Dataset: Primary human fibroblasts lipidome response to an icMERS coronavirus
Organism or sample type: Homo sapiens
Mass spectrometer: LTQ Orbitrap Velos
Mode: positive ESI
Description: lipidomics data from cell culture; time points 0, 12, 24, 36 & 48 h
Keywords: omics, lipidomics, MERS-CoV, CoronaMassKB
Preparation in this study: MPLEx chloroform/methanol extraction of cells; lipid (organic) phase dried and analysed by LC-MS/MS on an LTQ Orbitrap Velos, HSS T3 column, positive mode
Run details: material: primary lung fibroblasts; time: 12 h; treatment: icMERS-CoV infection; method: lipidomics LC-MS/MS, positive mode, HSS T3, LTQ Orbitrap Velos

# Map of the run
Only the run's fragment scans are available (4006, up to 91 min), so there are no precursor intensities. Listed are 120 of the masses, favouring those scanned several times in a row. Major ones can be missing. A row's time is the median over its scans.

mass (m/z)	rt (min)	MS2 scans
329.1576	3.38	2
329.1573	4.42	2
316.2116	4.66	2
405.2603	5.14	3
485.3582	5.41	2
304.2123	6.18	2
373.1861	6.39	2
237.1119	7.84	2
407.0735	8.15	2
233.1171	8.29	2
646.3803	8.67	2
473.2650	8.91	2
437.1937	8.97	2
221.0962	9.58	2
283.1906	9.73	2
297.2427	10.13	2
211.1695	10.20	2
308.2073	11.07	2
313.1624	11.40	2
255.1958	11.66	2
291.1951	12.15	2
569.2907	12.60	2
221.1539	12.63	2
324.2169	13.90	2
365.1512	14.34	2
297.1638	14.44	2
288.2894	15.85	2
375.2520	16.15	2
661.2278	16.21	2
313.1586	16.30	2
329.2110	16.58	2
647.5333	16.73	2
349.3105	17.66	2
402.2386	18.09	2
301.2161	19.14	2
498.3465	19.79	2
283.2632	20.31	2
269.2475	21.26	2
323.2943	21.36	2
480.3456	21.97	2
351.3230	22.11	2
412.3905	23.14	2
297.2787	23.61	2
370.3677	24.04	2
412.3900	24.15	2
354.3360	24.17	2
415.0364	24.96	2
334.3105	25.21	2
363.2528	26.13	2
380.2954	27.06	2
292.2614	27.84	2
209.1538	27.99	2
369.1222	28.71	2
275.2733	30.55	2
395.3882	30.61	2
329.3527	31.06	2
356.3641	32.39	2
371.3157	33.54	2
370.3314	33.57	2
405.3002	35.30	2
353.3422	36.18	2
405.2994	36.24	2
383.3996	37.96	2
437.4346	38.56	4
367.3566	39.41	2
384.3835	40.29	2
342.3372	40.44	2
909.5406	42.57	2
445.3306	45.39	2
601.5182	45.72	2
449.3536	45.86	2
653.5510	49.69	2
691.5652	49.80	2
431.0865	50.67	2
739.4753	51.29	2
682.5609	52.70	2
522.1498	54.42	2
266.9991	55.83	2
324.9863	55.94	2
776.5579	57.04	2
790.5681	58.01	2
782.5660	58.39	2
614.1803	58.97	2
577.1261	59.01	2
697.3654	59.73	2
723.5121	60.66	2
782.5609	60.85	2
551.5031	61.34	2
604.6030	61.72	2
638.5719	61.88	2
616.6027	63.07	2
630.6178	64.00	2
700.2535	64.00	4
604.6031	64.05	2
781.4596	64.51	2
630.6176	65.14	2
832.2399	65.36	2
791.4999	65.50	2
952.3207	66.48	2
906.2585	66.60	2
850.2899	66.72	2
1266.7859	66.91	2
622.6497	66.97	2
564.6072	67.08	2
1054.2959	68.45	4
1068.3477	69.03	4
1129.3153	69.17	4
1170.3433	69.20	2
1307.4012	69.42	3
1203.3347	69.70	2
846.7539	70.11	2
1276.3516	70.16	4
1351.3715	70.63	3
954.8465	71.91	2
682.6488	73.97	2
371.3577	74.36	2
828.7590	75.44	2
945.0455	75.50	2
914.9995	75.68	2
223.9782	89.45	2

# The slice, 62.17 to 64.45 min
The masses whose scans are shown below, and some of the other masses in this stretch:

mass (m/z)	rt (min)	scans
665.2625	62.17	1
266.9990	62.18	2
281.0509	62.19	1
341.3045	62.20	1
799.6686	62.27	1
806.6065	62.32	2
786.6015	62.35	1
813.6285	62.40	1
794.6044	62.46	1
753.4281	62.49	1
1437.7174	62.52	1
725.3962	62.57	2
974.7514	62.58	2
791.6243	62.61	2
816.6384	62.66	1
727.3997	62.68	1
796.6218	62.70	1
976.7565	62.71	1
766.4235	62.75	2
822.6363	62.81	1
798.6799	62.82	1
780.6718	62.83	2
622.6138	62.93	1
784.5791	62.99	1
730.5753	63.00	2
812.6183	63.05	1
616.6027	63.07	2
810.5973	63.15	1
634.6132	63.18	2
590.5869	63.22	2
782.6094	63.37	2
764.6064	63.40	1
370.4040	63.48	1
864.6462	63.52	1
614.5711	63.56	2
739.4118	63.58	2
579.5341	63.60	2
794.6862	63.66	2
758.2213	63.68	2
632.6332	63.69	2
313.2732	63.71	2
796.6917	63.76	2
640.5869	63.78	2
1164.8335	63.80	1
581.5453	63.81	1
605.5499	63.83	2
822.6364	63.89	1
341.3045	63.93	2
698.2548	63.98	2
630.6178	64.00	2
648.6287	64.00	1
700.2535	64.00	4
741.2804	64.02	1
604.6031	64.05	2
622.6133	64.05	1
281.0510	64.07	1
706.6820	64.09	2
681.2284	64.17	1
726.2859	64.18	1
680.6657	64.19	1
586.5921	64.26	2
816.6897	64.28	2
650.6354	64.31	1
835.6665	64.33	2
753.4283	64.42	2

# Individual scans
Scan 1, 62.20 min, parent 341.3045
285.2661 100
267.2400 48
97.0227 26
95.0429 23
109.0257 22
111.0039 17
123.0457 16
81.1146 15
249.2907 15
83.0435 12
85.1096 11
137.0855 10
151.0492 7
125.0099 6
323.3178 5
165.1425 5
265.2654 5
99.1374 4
Ion formula C21H41O3+; adduct and structure open. A better scan would help confirm this. Some main peaks are unassigned, so the spectrum may be mixed.

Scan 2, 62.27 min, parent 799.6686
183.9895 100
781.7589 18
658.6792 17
Ion formula C46H92N2O6P+; adduct and structure open. A better scan would help confirm this.

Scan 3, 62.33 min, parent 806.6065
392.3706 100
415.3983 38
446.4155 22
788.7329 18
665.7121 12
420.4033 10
Ion formula probably C47H85NO7P+. Some main peaks are unassigned, so the spectrum may be mixed.

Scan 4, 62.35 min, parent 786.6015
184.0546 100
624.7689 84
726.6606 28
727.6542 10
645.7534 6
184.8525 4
Ion formula probably C44H85NO8P+. Some main peaks are unassigned, so the spectrum may be mixed.

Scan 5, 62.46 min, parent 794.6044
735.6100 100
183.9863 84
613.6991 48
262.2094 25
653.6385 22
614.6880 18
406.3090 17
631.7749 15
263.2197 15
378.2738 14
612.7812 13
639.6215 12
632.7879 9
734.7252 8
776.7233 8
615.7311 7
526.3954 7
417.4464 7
Ion formula probably C46H85NO7P+.

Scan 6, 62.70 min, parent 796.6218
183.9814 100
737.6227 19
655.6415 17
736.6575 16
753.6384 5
Ion formula probably C46H87NO7P+. Some main peaks are unassigned, so the spectrum may be mixed.

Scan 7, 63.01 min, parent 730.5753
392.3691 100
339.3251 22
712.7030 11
Ion formula C41H81NO7P+; adduct and structure open. A better scan would help confirm this. Some main peaks are unassigned, so the spectrum may be mixed.

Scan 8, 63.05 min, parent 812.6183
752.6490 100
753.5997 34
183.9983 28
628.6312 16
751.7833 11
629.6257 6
Ion formula probably C46H87NO8P+. A better scan would help confirm this. Some main peaks are unassigned, so the spectrum may be mixed.

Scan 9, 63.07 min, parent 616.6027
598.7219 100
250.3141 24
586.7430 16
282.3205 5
Ion formula C41H78NO2+; adduct and structure open. A better scan would help confirm this. Some main peaks are unassigned, so the spectrum may be mixed.

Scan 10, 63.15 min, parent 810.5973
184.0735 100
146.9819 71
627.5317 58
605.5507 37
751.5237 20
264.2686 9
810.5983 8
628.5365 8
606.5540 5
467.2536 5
Ion formula C44H86NNaO8P+; adduct and structure open. A better scan would help confirm this. Estimated probability 0.93.
Annotated peaks:
  810.5983 C44H86NNaO8P+ precursor
  751.5237 C41H77NaO8P+ (C3H9N lost)
  605.5507 C39H73O4+
  467.2536 C23H41NaO6P+
  264.2686 C18H34N+
  146.9819 C2H5NaO4P+

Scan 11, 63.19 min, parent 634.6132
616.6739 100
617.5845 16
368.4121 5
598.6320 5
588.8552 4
Ion formula C41H80NO3+; adduct and structure open. A better scan would help confirm this.

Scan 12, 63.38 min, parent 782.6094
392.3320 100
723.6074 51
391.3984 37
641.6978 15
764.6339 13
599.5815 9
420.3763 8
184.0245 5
Ion formula C45H85NO7P+; adduct and structure open. Estimated probability 0.93. Class: Glycerophospholipids. A better scan would help confirm this.
Annotated peaks:
  723.6074 C44H84O5P+ (CHNO2 lost)
  392.3320 C28H42N+

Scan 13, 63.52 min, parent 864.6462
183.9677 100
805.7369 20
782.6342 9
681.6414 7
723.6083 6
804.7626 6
Ion formula probably C50H91NO8P+. A better scan would help confirm this. Some main peaks are unassigned, so the spectrum may be mixed.

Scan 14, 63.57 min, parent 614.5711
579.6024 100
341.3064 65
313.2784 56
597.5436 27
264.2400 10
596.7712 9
Ion formula C37H76NO5+; adduct and structure open.

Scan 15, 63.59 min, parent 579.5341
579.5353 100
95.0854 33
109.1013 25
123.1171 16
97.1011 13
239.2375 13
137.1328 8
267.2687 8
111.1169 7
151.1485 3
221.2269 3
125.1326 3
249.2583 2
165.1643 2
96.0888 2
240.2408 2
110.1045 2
Ion formula probably C37H71O4+.
Annotated peaks:
  579.5353 C37H71O4+ precursor
  267.2687 C18H35O+
  249.2583 C18H33+
  239.2375 C16H31O+
  221.2269 C16H29+
  165.1643 C12H21+
  151.1485 C11H19+
  137.1328 C10H17+
  125.1326 C9H17+
  123.1171 C9H15+
  111.1169 C8H15+
  109.1013 C8H13+
  97.1011 C7H13+
  95.0854 C7H11+

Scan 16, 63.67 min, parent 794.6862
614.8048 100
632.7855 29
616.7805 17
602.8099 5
Ion formula C48H92NO7+; adduct and structure open. A better scan would help confirm this. Some main peaks are unassigned, so the spectrum may be mixed.

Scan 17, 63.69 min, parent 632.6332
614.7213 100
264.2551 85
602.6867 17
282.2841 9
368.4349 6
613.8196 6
Ion formula C42H82NO2+; adduct and structure open. A better scan would help confirm this. Some main peaks are unassigned, so the spectrum may be mixed.

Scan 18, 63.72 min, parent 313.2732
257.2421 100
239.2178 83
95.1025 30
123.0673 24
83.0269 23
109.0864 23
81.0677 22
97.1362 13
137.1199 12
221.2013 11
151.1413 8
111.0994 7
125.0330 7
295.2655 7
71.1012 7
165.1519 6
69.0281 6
Ion formula C19H37O3+; adduct and structure open. A better scan would help confirm this. Some main peaks are unassigned, so the spectrum may be mixed.

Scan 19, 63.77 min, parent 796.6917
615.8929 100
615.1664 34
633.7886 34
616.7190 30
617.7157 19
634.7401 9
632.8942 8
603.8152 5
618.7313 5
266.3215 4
Ion formula probably C48H92NO7+. The selected precursor is its M+2 isotope peak.

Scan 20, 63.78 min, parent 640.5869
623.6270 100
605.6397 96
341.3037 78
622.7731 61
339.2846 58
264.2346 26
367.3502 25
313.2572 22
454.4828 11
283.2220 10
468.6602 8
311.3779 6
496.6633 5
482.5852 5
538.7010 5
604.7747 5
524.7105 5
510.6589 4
Ion formula C39H78NO5+; adduct and structure open. Some main peaks are unassigned, so the spectrum may be mixed.

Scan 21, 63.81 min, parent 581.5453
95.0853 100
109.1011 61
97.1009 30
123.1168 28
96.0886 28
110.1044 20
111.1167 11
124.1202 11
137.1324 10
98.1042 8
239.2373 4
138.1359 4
By mass alone: 137.1324 C10H17+, 123.1168 C9H15+, 111.1167 C8H15+, 109.1011 C8H13+, 97.1009 C7H13+, 95.0853 C7H11+. Formula: undetermined. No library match.

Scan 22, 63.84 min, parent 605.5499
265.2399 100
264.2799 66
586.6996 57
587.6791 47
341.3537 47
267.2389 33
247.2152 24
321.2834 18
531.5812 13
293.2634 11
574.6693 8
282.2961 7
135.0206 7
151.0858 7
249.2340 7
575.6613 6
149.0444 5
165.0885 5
Ion formula C39H73O4+; adduct and structure open. A better scan would help confirm this.

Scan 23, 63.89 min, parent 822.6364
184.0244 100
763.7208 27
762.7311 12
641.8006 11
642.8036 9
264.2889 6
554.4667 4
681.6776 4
Ion formula probably C48H89NO7P+.

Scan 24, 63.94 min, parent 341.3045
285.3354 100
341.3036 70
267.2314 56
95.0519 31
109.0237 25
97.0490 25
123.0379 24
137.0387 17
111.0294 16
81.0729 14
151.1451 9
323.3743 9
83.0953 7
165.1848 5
Ion formula C21H41O3+; adduct and structure open. A better scan would help confirm this. Some main peaks are unassigned, so the spectrum may be mixed.

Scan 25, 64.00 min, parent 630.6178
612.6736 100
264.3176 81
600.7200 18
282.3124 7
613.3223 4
Ion formula C42H80NO2+; adduct and structure open. A better scan would help confirm this. Some main peaks are unassigned, so the spectrum may be mixed.

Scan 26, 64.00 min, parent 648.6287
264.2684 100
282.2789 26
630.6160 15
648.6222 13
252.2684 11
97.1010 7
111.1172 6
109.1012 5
The fragments point to ceramide: Cer 18:1;O2/24:1, C42H81NO3, [M+H]+.
Annotated peaks:
  648.6222 C42H82NO3+ precursor
  630.6160 C42H80NO2+ (H2O lost)
  282.2789 C18H36NO+
  264.2684 C18H34N+
  252.2684 C17H34N+
  111.1172 C8H15+
  109.1012 C8H13+
  97.1010 C7H13+

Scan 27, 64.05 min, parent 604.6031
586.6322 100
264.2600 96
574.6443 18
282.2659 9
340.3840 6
Ion formula C40H78NO2+; adduct and structure open. A better scan would help confirm this. Some main peaks are unassigned, so the spectrum may be mixed.

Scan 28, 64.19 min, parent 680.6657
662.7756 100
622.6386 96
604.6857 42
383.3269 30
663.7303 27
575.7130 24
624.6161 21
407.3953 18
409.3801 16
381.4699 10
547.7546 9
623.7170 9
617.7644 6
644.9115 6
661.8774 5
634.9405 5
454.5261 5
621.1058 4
Likely inorganic or metal-containing ion. Estimated probability 0.65.

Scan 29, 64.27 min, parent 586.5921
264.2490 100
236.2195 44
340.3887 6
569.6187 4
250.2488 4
Ion formula probably C40H76NO+. A better scan would help confirm this. Some main peaks are unassigned, so the spectrum may be mixed.

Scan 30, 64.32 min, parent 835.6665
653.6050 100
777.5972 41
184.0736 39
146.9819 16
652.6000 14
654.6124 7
Ion formula C47H93N2NaO6P+; adduct and structure open. Estimated probability 0.98.
Annotated peaks:
  146.9819 C2H5NaO4P+

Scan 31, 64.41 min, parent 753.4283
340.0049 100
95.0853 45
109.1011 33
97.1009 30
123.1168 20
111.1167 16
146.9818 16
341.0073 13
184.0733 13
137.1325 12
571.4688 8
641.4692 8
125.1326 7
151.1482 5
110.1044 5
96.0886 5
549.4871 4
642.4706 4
By mass alone: 151.1482 C11H19+, 137.1325 C10H17+, 125.1326 C9H17+, 123.1168 C9H15+, 111.1167 C8H15+, 109.1011 C8H13+, 97.1009 C7H13+, 95.0853 C7H11+. Formula: undetermined. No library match.

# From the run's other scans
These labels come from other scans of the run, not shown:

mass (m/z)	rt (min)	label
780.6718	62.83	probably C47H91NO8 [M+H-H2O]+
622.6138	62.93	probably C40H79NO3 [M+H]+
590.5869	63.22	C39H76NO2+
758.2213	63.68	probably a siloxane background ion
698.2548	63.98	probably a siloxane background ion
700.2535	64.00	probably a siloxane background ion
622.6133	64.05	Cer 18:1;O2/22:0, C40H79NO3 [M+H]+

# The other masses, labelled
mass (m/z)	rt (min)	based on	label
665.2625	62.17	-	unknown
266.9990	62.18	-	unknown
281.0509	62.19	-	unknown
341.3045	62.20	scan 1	probably C21H41O3+ (the spectrum may be mixed)
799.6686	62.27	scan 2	probably C46H92N2O6P+
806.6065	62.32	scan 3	tentatively C47H85NO7P+ (the spectrum may be mixed)
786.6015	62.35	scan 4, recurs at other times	tentatively C44H85NO8P+ (the spectrum may be mixed) (perhaps background, or a peak's tail)
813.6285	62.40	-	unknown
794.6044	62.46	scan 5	tentatively C46H85NO7P+
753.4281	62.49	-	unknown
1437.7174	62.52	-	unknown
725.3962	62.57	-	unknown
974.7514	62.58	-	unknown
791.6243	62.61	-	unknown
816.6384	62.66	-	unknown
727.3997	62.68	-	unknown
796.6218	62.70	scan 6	tentatively C46H87NO7P+ (the spectrum may be mixed)
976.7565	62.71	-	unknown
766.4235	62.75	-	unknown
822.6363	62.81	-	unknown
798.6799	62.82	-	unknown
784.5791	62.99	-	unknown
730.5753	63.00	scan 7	probably C41H81NO7P+ (the spectrum may be mixed)
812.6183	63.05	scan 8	tentatively C46H87NO8P+ (the spectrum may be mixed)
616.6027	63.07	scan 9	probably C41H78NO2+ (the spectrum may be mixed)
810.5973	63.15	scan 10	probably C44H86NNaO8P+
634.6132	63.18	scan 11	probably C41H80NO3+
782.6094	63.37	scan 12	probably C45H85NO7P+
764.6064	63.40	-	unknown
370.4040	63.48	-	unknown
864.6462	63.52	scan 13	tentatively C50H91NO8P+ (the spectrum may be mixed)
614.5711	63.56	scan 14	probably C37H76NO5+
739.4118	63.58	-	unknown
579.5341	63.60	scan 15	tentatively C37H71O4+
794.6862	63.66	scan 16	probably C48H92NO7+ (the spectrum may be mixed)
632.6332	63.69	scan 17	probably C42H82NO2+ (the spectrum may be mixed)
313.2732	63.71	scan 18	probably C19H37O3+ (the spectrum may be mixed)
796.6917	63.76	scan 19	perhaps an isotope peak of C48H92NO7+
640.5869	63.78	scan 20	probably C39H78NO5+ (the spectrum may be mixed)
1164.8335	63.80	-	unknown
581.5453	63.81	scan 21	unknown
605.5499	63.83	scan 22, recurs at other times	probably C39H73O4+ (perhaps background, or a peak's tail)
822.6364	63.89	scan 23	tentatively C48H89NO7P+
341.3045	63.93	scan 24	probably C21H41O3+ (the spectrum may be mixed)
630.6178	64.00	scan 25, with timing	probably [M+H-H2O]+ of the molecule that gives 648.6287 (Cer 18:1;O2/24:1)
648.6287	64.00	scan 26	Cer 18:1;O2/24:1, C42H81NO3 [M+H]+
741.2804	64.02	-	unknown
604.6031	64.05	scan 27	probably C40H78NO2+ (the spectrum may be mixed)
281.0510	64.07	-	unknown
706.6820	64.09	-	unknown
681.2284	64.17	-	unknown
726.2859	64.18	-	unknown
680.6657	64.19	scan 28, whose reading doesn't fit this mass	unknown
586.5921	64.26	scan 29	tentatively C40H76NO+ (the spectrum may be mixed)
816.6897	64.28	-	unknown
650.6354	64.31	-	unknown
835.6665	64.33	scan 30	C47H93N2NaO6P+
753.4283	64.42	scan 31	unknown

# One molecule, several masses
- At 64.00 min, 2 masses probably come from one molecule, Cer 18:1;O2/24:1 (C42H81NO3): 648.6287 [M+H]+ and 630.6178 [M+H-H2O]+.